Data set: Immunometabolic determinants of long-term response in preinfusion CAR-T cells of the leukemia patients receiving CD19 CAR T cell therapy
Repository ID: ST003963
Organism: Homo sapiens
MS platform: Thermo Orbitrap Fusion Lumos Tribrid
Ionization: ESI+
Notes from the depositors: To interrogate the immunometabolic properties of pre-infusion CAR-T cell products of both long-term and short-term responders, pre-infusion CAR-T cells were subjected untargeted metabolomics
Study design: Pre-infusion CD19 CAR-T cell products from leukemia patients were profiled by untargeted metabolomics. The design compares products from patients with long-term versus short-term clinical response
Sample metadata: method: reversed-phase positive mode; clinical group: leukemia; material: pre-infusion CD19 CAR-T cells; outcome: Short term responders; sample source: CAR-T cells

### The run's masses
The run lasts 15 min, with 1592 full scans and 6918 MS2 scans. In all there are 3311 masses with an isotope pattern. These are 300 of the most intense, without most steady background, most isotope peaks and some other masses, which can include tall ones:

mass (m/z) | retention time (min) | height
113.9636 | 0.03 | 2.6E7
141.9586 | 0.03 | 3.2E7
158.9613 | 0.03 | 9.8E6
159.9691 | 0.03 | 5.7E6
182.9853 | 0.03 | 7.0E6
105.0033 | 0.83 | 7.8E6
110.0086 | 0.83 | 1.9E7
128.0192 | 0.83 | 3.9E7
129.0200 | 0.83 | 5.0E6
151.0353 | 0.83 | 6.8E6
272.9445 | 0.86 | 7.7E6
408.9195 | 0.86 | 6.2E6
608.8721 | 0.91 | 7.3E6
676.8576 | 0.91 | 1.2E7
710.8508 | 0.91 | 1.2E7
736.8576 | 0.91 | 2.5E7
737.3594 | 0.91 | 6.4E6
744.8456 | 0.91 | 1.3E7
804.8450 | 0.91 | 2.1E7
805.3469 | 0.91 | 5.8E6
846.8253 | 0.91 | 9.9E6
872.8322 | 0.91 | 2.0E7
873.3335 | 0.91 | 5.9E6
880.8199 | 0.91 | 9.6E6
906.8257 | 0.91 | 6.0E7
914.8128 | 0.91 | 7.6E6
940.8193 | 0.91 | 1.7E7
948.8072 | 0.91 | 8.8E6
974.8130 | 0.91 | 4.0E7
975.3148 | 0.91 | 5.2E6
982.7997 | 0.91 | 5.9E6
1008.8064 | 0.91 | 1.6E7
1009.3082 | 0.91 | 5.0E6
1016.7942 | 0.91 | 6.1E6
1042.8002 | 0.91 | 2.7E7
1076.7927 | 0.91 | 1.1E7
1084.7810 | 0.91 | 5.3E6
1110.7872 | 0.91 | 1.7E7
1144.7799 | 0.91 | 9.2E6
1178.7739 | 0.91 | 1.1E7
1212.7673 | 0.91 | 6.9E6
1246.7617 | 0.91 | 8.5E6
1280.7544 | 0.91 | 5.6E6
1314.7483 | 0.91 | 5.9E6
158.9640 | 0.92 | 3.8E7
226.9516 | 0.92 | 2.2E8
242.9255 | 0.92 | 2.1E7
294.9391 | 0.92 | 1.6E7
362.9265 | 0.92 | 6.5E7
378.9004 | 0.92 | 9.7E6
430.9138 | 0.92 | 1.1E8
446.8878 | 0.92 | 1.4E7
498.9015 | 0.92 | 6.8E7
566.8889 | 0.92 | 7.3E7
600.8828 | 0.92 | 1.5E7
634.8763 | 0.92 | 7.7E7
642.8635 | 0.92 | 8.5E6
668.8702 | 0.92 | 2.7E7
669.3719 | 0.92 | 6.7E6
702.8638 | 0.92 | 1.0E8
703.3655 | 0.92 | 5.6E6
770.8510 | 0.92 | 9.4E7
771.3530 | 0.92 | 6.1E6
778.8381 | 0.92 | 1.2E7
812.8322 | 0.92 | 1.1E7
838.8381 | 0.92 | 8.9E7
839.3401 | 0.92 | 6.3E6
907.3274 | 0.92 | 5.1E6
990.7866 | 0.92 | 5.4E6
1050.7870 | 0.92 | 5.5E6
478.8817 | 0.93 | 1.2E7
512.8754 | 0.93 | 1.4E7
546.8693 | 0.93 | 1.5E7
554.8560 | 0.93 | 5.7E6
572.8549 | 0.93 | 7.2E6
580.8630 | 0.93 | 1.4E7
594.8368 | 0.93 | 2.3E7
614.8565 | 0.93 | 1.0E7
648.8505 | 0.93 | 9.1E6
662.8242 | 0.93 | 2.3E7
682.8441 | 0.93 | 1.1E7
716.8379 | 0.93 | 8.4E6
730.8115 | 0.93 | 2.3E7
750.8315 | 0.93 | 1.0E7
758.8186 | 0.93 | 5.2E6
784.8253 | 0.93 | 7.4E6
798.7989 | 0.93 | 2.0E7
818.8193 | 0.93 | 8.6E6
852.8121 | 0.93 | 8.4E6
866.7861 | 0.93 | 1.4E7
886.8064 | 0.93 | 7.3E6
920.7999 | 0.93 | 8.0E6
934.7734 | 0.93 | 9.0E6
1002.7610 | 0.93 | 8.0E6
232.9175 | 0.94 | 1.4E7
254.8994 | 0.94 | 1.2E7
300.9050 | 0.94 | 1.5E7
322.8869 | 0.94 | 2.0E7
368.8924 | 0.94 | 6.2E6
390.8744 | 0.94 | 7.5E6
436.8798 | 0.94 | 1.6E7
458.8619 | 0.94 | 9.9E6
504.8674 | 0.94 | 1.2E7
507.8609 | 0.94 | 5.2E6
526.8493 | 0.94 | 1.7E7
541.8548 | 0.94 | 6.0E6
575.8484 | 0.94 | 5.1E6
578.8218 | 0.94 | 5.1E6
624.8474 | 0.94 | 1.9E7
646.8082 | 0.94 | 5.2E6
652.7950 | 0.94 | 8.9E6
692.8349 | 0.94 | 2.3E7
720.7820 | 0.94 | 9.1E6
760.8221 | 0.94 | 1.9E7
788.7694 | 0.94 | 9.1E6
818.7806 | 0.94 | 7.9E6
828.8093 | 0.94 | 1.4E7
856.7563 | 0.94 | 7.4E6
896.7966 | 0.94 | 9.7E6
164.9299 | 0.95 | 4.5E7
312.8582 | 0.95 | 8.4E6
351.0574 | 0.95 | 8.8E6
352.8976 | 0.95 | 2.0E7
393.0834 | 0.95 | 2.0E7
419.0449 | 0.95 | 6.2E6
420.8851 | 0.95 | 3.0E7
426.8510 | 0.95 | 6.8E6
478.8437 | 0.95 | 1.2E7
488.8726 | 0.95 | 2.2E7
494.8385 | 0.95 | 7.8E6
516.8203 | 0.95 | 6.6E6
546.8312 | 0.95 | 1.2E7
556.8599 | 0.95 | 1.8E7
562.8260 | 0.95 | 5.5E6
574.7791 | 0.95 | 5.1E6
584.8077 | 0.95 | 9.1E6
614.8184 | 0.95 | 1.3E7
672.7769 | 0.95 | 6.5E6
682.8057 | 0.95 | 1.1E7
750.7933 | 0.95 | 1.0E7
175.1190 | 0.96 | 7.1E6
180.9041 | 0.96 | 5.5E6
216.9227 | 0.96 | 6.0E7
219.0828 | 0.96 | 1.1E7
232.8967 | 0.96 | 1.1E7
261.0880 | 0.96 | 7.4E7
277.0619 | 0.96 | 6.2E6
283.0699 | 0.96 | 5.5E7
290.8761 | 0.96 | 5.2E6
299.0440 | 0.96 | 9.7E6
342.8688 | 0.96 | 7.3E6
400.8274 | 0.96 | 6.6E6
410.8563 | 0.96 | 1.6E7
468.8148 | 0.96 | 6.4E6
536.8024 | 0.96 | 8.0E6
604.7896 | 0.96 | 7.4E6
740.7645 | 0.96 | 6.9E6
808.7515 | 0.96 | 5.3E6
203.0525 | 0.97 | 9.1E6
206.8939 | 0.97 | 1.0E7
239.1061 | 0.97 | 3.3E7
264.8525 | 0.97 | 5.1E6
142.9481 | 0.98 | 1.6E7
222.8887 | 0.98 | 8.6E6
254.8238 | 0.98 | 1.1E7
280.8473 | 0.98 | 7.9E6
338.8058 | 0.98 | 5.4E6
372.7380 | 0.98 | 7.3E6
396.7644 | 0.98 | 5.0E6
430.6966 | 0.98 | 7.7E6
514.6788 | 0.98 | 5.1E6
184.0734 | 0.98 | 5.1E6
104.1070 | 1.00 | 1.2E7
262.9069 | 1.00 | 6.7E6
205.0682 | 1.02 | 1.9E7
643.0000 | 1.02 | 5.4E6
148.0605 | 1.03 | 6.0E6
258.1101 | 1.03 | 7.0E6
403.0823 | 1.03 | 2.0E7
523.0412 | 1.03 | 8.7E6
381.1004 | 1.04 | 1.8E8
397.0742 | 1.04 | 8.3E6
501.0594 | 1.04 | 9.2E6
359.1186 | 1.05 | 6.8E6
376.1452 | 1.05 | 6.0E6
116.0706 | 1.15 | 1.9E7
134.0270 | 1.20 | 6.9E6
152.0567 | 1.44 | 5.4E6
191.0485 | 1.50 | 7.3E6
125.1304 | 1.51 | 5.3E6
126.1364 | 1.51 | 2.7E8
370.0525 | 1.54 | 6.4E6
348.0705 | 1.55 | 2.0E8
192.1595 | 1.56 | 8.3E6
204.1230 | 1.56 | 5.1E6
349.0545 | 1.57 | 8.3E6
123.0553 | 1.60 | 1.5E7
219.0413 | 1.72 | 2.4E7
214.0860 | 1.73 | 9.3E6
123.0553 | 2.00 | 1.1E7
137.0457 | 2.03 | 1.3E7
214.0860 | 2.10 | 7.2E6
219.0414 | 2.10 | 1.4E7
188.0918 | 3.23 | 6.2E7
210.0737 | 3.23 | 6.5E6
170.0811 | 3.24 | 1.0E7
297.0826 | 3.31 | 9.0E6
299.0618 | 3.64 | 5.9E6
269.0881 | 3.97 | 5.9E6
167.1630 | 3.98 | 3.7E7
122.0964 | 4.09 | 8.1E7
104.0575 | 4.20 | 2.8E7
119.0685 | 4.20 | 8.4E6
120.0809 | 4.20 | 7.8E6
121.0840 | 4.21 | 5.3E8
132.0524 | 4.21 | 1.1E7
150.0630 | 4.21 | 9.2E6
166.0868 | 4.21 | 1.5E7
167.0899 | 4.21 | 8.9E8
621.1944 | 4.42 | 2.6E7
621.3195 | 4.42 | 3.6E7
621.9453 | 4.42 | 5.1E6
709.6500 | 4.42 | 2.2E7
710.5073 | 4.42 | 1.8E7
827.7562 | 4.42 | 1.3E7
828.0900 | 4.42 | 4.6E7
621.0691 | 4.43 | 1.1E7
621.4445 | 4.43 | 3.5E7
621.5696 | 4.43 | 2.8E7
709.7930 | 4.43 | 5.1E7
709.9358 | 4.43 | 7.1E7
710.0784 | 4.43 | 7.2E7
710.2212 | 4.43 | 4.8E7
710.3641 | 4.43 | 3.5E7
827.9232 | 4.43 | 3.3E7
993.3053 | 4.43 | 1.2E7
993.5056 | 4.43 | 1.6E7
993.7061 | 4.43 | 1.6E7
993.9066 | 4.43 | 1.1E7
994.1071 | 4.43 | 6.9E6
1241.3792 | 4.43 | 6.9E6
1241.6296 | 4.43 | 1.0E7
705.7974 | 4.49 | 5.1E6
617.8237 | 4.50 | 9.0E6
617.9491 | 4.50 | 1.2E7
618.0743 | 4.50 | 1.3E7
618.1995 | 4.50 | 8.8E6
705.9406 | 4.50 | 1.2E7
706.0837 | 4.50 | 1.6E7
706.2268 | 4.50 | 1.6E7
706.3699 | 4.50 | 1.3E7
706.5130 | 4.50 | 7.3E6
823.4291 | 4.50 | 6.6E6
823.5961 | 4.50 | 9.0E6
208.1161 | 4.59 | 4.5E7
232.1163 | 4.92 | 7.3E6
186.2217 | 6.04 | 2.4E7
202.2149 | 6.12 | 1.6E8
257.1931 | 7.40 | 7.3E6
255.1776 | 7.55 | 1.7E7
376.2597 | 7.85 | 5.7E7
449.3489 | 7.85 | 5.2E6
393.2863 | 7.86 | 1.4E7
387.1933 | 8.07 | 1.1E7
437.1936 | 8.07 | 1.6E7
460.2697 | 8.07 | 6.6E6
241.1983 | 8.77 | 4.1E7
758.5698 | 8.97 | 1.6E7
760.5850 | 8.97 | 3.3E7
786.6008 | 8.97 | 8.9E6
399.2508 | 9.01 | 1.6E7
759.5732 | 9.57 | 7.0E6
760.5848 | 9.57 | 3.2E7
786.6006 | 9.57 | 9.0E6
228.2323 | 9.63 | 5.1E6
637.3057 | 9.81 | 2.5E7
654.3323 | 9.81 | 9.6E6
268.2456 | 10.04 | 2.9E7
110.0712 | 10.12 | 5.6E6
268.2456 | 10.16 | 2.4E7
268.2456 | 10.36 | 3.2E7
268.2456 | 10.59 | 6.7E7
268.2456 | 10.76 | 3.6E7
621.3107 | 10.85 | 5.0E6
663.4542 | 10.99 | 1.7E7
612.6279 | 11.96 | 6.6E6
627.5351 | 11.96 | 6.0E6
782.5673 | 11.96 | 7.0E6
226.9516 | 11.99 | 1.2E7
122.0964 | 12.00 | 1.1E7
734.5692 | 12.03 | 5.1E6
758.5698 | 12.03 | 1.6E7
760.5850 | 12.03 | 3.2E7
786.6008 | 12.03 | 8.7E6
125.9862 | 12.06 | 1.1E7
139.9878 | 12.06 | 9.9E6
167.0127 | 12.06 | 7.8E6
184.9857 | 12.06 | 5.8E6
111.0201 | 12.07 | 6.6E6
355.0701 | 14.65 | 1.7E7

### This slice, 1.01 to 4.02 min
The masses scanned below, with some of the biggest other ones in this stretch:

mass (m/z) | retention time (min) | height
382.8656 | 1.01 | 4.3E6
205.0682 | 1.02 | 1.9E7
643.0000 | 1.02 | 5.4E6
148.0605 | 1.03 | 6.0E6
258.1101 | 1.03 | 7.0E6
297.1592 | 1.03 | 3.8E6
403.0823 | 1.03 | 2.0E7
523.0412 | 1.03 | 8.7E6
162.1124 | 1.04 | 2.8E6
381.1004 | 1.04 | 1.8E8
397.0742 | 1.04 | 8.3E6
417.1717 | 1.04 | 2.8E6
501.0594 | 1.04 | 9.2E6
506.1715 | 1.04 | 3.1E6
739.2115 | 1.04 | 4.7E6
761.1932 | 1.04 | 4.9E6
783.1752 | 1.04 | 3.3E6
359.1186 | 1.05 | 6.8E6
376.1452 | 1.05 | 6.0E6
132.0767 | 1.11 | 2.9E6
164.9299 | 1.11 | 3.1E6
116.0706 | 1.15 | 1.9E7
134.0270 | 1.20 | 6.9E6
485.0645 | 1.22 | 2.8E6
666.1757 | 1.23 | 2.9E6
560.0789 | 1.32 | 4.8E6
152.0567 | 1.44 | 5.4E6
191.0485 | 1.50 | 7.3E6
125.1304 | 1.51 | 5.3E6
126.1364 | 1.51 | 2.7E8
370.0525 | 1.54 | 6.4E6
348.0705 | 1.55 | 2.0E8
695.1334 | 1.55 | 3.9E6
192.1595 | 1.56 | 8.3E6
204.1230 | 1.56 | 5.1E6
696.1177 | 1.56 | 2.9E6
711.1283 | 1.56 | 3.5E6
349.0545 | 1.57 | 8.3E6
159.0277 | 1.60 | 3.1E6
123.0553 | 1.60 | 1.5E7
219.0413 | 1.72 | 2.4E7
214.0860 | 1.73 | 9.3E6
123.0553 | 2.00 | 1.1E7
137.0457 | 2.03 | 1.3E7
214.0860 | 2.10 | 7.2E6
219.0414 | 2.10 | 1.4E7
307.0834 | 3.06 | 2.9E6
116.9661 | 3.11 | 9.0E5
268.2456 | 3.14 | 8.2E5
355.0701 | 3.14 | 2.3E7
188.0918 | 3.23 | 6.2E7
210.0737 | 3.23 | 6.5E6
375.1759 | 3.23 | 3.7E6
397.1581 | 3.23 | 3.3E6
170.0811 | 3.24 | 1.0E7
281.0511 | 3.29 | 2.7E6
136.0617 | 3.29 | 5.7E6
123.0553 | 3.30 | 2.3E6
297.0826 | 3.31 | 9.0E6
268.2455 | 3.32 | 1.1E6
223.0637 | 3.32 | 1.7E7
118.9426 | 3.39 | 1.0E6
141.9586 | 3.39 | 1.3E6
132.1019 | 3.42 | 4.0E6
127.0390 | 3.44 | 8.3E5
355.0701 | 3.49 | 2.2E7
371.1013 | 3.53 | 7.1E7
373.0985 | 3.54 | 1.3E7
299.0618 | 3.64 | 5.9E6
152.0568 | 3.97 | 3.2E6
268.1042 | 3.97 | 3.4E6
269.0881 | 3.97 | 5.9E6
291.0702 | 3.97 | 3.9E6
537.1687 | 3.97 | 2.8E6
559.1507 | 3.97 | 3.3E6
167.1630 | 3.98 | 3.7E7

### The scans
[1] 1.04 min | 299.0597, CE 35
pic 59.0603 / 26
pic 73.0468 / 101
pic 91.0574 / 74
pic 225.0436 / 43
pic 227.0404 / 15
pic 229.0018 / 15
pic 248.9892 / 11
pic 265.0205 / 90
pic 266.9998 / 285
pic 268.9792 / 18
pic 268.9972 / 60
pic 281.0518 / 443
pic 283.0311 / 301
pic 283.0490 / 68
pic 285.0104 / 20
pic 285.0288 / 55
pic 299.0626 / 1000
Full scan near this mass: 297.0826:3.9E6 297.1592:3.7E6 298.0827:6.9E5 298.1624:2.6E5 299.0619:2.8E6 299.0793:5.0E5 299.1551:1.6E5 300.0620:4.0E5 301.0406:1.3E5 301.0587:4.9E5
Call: Likely metal adduct ion. Estimated probability 0.52.

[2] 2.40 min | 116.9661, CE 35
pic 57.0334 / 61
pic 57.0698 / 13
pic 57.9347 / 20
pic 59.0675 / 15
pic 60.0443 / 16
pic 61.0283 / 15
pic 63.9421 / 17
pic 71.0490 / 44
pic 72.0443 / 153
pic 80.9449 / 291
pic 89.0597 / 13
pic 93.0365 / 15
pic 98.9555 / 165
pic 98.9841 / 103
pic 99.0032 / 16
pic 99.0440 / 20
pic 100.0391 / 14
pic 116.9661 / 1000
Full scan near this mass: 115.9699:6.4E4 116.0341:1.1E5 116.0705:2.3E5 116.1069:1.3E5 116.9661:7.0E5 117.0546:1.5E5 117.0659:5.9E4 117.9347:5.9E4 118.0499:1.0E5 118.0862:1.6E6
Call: Losses from the precursor: H2O to 98.9555, 2 H2O to 80.9449. No confident formula. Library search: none.

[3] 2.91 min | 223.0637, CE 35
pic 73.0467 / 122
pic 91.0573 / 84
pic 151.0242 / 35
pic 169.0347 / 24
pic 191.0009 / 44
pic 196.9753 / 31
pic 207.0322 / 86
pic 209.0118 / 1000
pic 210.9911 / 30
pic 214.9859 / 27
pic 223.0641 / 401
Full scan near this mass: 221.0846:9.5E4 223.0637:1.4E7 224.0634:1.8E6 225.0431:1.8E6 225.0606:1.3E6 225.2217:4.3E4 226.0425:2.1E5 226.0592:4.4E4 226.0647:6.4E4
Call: Likely metal adduct ion. Estimated probability 0.55.

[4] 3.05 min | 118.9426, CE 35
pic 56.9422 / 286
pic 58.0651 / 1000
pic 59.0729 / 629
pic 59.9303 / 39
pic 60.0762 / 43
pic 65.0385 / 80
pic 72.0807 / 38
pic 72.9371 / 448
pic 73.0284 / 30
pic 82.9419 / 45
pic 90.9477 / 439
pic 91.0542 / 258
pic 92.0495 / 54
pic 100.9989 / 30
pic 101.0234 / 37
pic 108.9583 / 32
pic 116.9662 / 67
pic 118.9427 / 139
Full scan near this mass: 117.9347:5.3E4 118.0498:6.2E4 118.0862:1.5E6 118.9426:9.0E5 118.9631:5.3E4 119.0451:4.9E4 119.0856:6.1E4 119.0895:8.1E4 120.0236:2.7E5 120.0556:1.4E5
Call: Probably not a sample metabolite as such: iron adduct ion, FeCH3O3+. A better scan would help confirm this. Estimated probability 0.95.

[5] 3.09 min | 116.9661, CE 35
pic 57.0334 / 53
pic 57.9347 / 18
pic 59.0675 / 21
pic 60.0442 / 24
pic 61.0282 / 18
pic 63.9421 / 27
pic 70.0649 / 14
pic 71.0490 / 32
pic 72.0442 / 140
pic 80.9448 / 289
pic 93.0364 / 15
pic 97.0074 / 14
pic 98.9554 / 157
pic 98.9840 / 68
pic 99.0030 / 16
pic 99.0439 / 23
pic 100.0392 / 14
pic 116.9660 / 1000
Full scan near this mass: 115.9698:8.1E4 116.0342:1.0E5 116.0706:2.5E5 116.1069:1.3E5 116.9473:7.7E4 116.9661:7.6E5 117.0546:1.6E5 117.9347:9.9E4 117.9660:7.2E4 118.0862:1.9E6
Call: Losses from the precursor: H2O to 98.9554, 2 H2O to 80.9448. No confident formula. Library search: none.

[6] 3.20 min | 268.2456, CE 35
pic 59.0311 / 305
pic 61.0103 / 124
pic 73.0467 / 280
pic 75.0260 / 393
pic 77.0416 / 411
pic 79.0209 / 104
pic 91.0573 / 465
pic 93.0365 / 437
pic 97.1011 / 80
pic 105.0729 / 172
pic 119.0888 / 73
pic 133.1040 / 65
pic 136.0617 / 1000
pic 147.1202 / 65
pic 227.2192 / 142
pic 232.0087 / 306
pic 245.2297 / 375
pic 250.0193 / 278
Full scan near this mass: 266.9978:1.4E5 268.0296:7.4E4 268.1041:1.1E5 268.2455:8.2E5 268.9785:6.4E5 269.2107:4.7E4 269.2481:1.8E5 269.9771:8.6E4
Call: No confident formula. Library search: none. The spectrum may be mixed.

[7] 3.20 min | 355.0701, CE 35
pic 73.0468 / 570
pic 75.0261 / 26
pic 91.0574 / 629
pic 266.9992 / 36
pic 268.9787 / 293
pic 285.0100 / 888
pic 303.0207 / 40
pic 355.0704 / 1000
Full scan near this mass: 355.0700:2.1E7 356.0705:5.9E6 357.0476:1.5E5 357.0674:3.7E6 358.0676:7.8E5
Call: Likely siloxane background ion. Estimated probability 0.95.

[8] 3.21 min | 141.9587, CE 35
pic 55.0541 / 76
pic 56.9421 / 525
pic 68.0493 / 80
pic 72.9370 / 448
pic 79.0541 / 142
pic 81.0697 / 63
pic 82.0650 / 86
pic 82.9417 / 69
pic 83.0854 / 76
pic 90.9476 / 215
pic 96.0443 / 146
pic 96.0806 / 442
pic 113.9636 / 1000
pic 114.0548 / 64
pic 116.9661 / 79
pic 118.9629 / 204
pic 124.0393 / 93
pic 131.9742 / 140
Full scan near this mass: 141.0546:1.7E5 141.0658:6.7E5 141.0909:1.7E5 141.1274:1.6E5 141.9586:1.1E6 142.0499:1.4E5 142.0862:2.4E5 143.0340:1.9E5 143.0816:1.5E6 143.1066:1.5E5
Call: Probably not a sample metabolite as such: iron adduct ion, FeC3H4NO2+. Estimated probability 0.97.

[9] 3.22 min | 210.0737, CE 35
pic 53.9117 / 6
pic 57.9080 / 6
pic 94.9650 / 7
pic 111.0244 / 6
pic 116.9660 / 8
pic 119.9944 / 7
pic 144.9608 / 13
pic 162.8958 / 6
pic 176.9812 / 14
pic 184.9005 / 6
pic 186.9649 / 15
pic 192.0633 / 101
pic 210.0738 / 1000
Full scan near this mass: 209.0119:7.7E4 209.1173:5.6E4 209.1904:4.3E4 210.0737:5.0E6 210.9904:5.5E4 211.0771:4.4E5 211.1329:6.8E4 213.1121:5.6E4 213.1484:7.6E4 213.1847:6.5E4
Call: Best ion formula, uncertain: C8H13NNaO4+. Estimated probability 0.66.
Fragment ions: 210.0738: C8H13NNaO4+ precursor | 192.0633: C8H11NNaO3+ (H2O lost)

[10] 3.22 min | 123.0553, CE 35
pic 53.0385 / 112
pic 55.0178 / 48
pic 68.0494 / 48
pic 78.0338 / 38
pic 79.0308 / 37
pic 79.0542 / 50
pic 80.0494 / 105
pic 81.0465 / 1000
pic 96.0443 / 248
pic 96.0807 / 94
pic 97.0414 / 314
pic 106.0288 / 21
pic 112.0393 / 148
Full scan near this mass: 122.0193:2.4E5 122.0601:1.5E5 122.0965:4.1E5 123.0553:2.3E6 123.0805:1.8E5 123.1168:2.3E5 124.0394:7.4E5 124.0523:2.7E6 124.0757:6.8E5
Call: Composition C6H7N2O+; not identified further. Much of the strong signal is not assigned to this ion.

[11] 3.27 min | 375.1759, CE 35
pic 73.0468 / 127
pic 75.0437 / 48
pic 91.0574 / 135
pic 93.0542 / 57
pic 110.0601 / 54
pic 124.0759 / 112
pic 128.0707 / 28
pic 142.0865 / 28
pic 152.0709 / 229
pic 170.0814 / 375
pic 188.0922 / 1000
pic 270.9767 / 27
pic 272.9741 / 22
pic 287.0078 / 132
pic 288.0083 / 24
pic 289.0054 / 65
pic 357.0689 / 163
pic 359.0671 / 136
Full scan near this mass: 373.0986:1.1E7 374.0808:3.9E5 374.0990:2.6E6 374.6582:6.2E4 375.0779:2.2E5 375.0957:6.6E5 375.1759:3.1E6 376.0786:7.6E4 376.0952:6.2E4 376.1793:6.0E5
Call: Appears at about the same time as scan 9, and the two masses fit one molecule, C8H13NO4, as [M+Na]+ there and [2M+H]+ here. So this ion is probably C16H27N2O8+.
Fragment ions: 188.0922: C8H14NO4+ | 170.0814: C8H12NO3+ | 152.0709: C8H10NO2+ | 124.0759: C7H10NO+ | 110.0601: C6H8NO+ | 93.0542: C3H9O3+ | 75.0437: C3H7O2+

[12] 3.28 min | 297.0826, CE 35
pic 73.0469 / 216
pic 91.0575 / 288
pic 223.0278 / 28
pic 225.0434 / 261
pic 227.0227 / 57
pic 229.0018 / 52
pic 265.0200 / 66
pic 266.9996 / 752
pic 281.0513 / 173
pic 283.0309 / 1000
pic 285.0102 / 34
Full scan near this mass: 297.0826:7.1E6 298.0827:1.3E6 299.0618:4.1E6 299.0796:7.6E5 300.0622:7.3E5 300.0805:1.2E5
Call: Likely siloxane background ion. Estimated probability 0.95.

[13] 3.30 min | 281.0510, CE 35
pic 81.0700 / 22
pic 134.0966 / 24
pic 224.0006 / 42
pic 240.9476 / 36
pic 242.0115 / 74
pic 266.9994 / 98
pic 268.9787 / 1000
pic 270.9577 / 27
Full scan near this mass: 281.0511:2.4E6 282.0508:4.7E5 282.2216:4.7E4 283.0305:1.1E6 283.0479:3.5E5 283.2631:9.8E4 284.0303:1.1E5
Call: Likely inorganic or metal-containing ion. Estimated probability 0.80.

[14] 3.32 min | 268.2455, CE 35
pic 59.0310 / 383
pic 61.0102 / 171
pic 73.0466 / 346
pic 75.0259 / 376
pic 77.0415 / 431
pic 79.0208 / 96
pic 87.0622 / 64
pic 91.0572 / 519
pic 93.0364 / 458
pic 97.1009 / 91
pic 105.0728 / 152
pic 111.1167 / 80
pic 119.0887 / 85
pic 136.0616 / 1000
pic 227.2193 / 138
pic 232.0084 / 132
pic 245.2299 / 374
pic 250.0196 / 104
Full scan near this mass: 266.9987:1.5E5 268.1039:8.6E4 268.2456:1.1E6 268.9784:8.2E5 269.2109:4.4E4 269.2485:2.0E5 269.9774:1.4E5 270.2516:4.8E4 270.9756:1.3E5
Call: No confident formula. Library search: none.

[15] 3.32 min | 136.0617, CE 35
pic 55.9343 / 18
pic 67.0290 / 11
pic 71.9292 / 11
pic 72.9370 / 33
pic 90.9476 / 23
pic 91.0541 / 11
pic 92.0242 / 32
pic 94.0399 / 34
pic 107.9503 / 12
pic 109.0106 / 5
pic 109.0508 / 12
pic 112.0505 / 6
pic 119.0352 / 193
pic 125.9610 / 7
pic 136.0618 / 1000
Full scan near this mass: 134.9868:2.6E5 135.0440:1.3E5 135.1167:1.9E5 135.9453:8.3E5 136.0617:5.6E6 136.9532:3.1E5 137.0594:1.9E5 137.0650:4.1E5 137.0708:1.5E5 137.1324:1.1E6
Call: Composition C5H6N5+; not identified further. Estimated probability 0.98. Class: Imidazopyrimidines. A better scan would help confirm this.
Fragment ions: 136.0618: C5H6N5+ precursor | 119.0352: C5H3N4+ (NH3 lost) | 109.0508: C4H5N4+ (HCN lost) | 94.0399: C4H4N3+ (CH2N2 lost) | 92.0242: C4H2N3+ (CH4N2 lost) | 67.0290: C3H3N2+ (C2H3N3 lost)

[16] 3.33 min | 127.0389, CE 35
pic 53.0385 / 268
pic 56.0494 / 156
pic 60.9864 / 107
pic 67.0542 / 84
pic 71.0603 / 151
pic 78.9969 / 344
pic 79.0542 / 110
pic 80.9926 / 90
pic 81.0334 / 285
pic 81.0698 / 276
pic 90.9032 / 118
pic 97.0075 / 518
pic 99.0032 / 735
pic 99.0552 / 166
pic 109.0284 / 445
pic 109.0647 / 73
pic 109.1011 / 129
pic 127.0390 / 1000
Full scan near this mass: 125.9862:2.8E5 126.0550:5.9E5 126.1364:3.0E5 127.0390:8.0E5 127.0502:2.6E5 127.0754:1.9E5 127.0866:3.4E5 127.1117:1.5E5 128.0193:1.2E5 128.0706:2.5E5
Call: Best ion formula, uncertain: C6H7O3+. The spectrum may be mixed.

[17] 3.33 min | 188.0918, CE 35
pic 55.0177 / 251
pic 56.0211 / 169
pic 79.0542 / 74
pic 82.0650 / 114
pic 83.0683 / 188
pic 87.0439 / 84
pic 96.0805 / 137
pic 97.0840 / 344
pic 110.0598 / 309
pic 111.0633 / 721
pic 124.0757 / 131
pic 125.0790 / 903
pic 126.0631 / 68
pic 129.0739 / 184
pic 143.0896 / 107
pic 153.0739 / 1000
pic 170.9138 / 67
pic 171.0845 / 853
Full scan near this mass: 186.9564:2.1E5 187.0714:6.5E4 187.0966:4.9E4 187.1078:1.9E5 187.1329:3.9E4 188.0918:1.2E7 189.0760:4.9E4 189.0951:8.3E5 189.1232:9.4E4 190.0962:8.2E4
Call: Comes out with scan 9, and the two masses fit one molecule, C8H13NO4, as [M+Na]+ there and [M+H]+ here. So this ion is probably C8H14NO4+.

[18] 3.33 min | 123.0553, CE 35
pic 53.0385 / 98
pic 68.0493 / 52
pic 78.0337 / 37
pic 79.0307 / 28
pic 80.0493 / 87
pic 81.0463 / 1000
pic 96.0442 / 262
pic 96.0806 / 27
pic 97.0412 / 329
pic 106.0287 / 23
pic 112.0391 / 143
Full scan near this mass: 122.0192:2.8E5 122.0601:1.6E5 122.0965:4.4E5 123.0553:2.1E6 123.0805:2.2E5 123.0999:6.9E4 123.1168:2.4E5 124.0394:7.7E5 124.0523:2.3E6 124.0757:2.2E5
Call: Composition C6H7N2O+; not identified further. Much of the strong signal is not assigned to this ion.

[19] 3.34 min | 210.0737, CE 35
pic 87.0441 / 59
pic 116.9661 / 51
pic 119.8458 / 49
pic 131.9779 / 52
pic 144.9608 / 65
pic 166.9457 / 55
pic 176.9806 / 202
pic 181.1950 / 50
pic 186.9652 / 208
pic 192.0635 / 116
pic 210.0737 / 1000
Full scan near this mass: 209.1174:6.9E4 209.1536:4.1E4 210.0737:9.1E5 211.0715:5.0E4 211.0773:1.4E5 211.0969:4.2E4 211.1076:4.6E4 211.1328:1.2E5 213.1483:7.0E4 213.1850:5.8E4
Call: Composition C8H13NNaO4+; not identified further. A better scan would help confirm this.

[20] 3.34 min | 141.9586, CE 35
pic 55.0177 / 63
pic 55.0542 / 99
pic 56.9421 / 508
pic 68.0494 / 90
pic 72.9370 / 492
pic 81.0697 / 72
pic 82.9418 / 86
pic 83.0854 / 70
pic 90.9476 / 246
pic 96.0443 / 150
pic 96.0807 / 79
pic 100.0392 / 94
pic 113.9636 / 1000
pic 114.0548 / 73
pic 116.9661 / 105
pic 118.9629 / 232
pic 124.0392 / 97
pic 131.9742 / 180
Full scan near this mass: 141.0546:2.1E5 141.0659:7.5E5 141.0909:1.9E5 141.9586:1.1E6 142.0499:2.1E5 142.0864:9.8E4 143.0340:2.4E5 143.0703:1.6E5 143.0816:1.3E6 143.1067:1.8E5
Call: Probably not a sample metabolite as such: iron adduct ion, FeC3H4NO2+. Estimated probability 0.97.

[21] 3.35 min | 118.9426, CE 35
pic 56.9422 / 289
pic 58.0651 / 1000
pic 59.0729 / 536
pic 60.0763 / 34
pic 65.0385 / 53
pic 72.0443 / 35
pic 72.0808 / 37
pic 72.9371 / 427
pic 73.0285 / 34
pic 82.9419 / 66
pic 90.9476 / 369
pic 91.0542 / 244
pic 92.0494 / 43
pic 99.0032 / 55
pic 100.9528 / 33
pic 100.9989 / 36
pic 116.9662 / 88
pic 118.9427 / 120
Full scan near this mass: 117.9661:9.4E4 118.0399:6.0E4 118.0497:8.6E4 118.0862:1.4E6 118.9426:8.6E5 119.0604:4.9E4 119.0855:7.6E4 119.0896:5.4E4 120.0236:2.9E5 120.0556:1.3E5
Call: Probably not a sample metabolite as such: iron adduct ion, FeCH3O3+. Estimated probability 0.97.

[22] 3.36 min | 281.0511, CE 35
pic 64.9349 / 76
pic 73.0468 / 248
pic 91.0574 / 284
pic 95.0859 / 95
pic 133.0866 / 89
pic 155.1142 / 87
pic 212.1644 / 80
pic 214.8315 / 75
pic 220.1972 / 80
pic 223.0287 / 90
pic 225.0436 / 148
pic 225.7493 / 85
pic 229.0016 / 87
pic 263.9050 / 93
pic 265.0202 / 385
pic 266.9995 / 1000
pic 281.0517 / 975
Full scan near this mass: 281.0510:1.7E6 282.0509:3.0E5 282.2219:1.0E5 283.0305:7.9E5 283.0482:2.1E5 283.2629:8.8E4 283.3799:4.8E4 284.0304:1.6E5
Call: Likely siloxane background ion. Estimated probability 0.95.

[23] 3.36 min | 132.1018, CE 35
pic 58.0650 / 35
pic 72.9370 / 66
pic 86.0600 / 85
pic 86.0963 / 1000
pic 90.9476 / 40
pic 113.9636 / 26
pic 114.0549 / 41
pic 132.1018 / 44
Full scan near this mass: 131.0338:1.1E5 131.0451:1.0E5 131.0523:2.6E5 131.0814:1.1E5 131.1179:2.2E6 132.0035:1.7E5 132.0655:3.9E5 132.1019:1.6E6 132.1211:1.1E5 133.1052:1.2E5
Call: Tentatively Isoleucine, CCC(C)C(N)C(=O)O or a related isomer (C6H13NO2, [M+H]+). Estimated probability 0.51.
Fragment ions: 132.1018: C6H14NO2+ precursor | 86.0963: C5H12N+ (CH2O2 lost) | 86.0600: C4H8NO+ (C2H6O lost)

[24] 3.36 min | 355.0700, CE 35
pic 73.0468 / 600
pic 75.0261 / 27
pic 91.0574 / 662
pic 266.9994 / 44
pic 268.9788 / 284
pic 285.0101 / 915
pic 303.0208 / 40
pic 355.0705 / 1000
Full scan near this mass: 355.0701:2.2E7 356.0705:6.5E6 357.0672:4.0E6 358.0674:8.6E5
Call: Likely siloxane background ion. Estimated probability 0.95.

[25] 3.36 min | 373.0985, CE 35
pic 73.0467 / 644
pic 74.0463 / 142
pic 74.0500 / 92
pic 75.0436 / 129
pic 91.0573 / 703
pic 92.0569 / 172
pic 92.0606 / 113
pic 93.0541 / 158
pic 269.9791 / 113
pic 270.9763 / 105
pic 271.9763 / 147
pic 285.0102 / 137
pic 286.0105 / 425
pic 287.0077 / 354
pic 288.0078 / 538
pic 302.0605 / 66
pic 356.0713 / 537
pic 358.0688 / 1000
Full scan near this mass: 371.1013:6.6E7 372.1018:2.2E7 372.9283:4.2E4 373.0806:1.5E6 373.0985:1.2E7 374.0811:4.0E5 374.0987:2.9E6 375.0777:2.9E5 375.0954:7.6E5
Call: Losses from the precursor: NH3 to 356.0713. Small ions: 93.0541 C3H9O3+, 75.0436 C3H7O2+. No confident formula. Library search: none.

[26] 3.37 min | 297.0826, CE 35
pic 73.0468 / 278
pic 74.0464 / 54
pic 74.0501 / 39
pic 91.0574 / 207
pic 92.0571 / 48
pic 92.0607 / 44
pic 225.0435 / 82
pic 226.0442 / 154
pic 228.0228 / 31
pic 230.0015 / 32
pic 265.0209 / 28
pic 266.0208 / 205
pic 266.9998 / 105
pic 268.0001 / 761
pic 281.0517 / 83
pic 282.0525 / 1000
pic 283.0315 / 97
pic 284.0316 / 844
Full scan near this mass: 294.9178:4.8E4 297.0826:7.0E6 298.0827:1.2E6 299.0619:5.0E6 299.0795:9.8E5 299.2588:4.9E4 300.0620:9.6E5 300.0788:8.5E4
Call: Likely metal adduct ion. Estimated probability 0.81.

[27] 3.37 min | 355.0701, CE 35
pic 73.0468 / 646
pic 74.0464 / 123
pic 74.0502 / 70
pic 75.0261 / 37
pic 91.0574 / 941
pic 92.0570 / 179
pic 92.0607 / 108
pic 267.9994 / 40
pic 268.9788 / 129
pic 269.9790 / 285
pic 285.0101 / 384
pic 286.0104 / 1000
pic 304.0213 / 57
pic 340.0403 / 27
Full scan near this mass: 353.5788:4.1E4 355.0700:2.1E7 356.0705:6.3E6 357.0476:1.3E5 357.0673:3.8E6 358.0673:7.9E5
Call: Likely siloxane background ion. A better scan would help confirm this. Estimated probability 0.93.

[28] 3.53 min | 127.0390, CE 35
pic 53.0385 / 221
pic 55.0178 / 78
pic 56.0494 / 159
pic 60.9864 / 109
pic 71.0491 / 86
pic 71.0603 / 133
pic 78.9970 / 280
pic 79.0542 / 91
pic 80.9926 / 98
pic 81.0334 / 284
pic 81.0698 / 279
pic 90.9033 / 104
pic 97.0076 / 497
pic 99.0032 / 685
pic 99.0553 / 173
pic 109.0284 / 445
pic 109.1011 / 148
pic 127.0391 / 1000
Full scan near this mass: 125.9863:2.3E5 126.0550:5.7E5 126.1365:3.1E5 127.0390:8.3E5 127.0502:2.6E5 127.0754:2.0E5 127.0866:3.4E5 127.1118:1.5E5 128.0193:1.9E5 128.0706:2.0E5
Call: Composition C6H7O3+; not identified further. The spectrum may be mixed.

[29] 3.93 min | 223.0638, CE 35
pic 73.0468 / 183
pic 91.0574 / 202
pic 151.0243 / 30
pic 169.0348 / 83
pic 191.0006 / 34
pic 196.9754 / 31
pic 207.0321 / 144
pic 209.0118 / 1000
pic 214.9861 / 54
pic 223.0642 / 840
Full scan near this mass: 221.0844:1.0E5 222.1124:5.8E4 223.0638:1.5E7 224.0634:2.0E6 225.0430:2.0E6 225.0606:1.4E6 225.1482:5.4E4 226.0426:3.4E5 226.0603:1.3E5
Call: Likely metal adduct ion. Estimated probability 0.55.

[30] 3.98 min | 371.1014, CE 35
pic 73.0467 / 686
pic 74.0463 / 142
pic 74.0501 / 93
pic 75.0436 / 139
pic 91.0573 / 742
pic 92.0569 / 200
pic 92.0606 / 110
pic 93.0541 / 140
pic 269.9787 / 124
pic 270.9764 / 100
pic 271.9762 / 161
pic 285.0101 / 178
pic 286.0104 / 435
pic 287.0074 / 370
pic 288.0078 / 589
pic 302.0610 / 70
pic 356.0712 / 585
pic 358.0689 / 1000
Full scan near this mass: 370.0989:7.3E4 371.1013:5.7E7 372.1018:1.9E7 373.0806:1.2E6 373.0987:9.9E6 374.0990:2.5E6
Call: Likely metal adduct ion. Estimated probability 0.50.

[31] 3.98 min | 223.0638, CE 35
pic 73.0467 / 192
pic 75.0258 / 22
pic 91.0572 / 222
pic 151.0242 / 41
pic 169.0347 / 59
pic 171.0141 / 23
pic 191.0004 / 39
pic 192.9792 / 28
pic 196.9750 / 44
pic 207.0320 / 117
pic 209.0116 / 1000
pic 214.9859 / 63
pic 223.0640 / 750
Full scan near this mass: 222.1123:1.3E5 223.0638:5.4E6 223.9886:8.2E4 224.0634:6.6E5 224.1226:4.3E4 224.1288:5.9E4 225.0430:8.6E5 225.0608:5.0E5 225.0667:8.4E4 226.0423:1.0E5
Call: Likely metal adduct ion. Estimated probability 0.55.

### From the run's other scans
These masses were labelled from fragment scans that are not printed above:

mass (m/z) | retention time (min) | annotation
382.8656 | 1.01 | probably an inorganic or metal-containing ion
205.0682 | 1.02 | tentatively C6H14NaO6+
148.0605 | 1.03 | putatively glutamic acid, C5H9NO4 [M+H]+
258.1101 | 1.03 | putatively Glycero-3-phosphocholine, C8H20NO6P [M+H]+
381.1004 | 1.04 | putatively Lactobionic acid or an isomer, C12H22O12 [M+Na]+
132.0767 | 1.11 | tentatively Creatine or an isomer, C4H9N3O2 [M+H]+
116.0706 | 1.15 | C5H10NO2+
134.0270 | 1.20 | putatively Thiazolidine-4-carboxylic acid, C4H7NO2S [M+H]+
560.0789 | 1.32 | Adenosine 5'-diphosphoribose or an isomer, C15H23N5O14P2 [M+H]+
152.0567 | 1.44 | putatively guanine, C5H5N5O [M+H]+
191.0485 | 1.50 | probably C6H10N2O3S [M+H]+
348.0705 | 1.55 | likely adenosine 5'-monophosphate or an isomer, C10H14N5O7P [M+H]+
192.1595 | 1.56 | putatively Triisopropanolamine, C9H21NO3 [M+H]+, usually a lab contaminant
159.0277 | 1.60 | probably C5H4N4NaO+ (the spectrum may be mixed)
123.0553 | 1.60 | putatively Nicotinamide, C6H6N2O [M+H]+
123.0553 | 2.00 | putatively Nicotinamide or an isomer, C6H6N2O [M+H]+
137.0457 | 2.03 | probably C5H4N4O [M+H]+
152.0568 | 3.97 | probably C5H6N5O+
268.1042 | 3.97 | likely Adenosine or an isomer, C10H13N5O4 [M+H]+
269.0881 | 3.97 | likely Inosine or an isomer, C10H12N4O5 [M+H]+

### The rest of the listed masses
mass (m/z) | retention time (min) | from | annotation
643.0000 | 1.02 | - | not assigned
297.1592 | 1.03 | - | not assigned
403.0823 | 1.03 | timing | probably [M+2Na-H]+ of the molecule that gives 381.1004 (putatively Lactobionic acid or an isomer)
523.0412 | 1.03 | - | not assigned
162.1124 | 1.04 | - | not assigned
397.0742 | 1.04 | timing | probably [M+K]+ of the molecule that gives 381.1004 (putatively Lactobionic acid or an isomer)
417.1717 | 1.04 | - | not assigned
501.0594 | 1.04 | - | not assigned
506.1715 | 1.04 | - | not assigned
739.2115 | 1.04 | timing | probably [2M+Na]+ of the molecule that gives 381.1004 (putatively Lactobionic acid or an isomer)
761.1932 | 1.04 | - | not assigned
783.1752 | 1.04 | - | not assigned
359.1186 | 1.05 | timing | probably [M+H]+ of the molecule that gives 381.1004 (putatively Lactobionic acid or an isomer)
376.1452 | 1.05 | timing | probably [M+NH4]+ of the molecule that gives 381.1004 (putatively Lactobionic acid or an isomer)
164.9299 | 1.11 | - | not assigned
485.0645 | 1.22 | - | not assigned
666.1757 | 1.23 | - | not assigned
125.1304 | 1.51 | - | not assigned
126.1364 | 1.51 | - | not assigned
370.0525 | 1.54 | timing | probably [M+Na]+ of the molecule that gives 348.0705 (likely adenosine 5'-monophosphate or an isomer)
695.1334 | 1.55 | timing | probably [2M+H]+ of the molecule that gives 348.0705 (likely adenosine 5'-monophosphate or an isomer)
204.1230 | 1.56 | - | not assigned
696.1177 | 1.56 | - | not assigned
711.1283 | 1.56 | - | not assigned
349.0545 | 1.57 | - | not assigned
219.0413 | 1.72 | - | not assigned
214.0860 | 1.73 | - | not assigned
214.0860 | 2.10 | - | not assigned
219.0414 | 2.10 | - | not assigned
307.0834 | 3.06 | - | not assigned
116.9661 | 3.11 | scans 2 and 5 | not assigned
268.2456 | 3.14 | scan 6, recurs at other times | not assigned (perhaps background, or a peak's tail)
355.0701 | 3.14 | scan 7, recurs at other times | probably a siloxane background ion (perhaps background, or a peak's tail)
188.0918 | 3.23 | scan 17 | tentatively C8H14NO4+ (the spectrum may be mixed), which with 210.0737, 170.0811, 375.1759 and 397.1581 fits [M+H]+ of C8H13NO4
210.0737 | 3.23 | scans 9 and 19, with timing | probably [M+Na]+ of the molecule that gives 188.0918 (tentatively C8H13NO4)
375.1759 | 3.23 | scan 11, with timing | probably [2M+H]+ of the molecule that gives 188.0918 (tentatively C8H13NO4)
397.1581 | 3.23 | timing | probably [2M+Na]+ of the molecule that gives 188.0918 (tentatively C8H13NO4)
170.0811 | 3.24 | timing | probably [M+H-H2O]+ of the molecule that gives 188.0918 (tentatively C8H13NO4)
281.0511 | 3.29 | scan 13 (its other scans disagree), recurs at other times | probably an inorganic or metal-containing ion (perhaps background, or a peak's tail)
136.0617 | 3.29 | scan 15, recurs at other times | probably C5H6N5+ (perhaps background, or a peak's tail)
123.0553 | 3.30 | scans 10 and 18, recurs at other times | probably C6H7N2O+ (the spectrum may be mixed) (perhaps background, or a peak's tail)
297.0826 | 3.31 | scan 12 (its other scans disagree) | probably a siloxane background ion
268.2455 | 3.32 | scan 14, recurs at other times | not assigned (perhaps background, or a peak's tail)
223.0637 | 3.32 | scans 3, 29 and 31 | probably a metal adduct ion
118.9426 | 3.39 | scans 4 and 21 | probably an iron adduct ion
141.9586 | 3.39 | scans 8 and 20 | probably an iron adduct ion
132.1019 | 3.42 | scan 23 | tentatively Isoleucine or an isomer, C6H13NO2 [M+H]+
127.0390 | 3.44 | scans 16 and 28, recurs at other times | tentatively C6H7O3+ (the spectrum may be mixed) (perhaps background, or a peak's tail)
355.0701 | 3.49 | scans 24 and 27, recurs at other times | probably a siloxane background ion (perhaps background, or a peak's tail)
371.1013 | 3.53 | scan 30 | probably a metal adduct ion
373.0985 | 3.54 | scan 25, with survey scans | probably an isotope peak of 371.1013
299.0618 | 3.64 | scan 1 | probably a metal adduct ion
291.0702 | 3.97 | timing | probably [M+Na]+ of the molecule that gives 269.0881 (likely Inosine or an isomer)
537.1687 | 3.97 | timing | probably [2M+H]+ of the molecule that gives 269.0881 (likely Inosine or an isomer)
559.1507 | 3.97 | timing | probably [2M+Na]+ of the molecule that gives 269.0881 (likely Inosine or an isomer)
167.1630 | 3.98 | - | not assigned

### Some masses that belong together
- At 1.04 min, 6 masses probably come from one molecule, putatively Lactobionic acid or an isomer (C12H22O12): 381.1004 [M+Na]+, 359.1186 [M+H]+, 376.1452 [M+NH4]+, 397.0742 [M+K]+, 403.0823 [M+2Na-H]+ and 739.2115 [2M+Na]+.
- At 1.55 min, 3 masses probably come from one molecule, likely adenosine 5'-monophosphate or an isomer (C10H14N5O7P): 348.0705 [M+H]+, 370.0525 [M+Na]+ and 695.1334 [2M+H]+.
- At 3.23 min, 5 masses probably come from one molecule, C8H13NO4: 188.0918 [M+H]+, 210.0737 [M+Na]+, 170.0811 [M+H-H2O]+, 375.1759 [2M+H]+ and 397.1581 [2M+Na]+.
- At 3.97 min, 4 masses probably come from one molecule, likely Inosine or an isomer (C10H12N4O5): 269.0881 [M+H]+, 291.0702 [M+Na]+, 537.1687 [2M+H]+ and 559.1507 [2M+Na]+.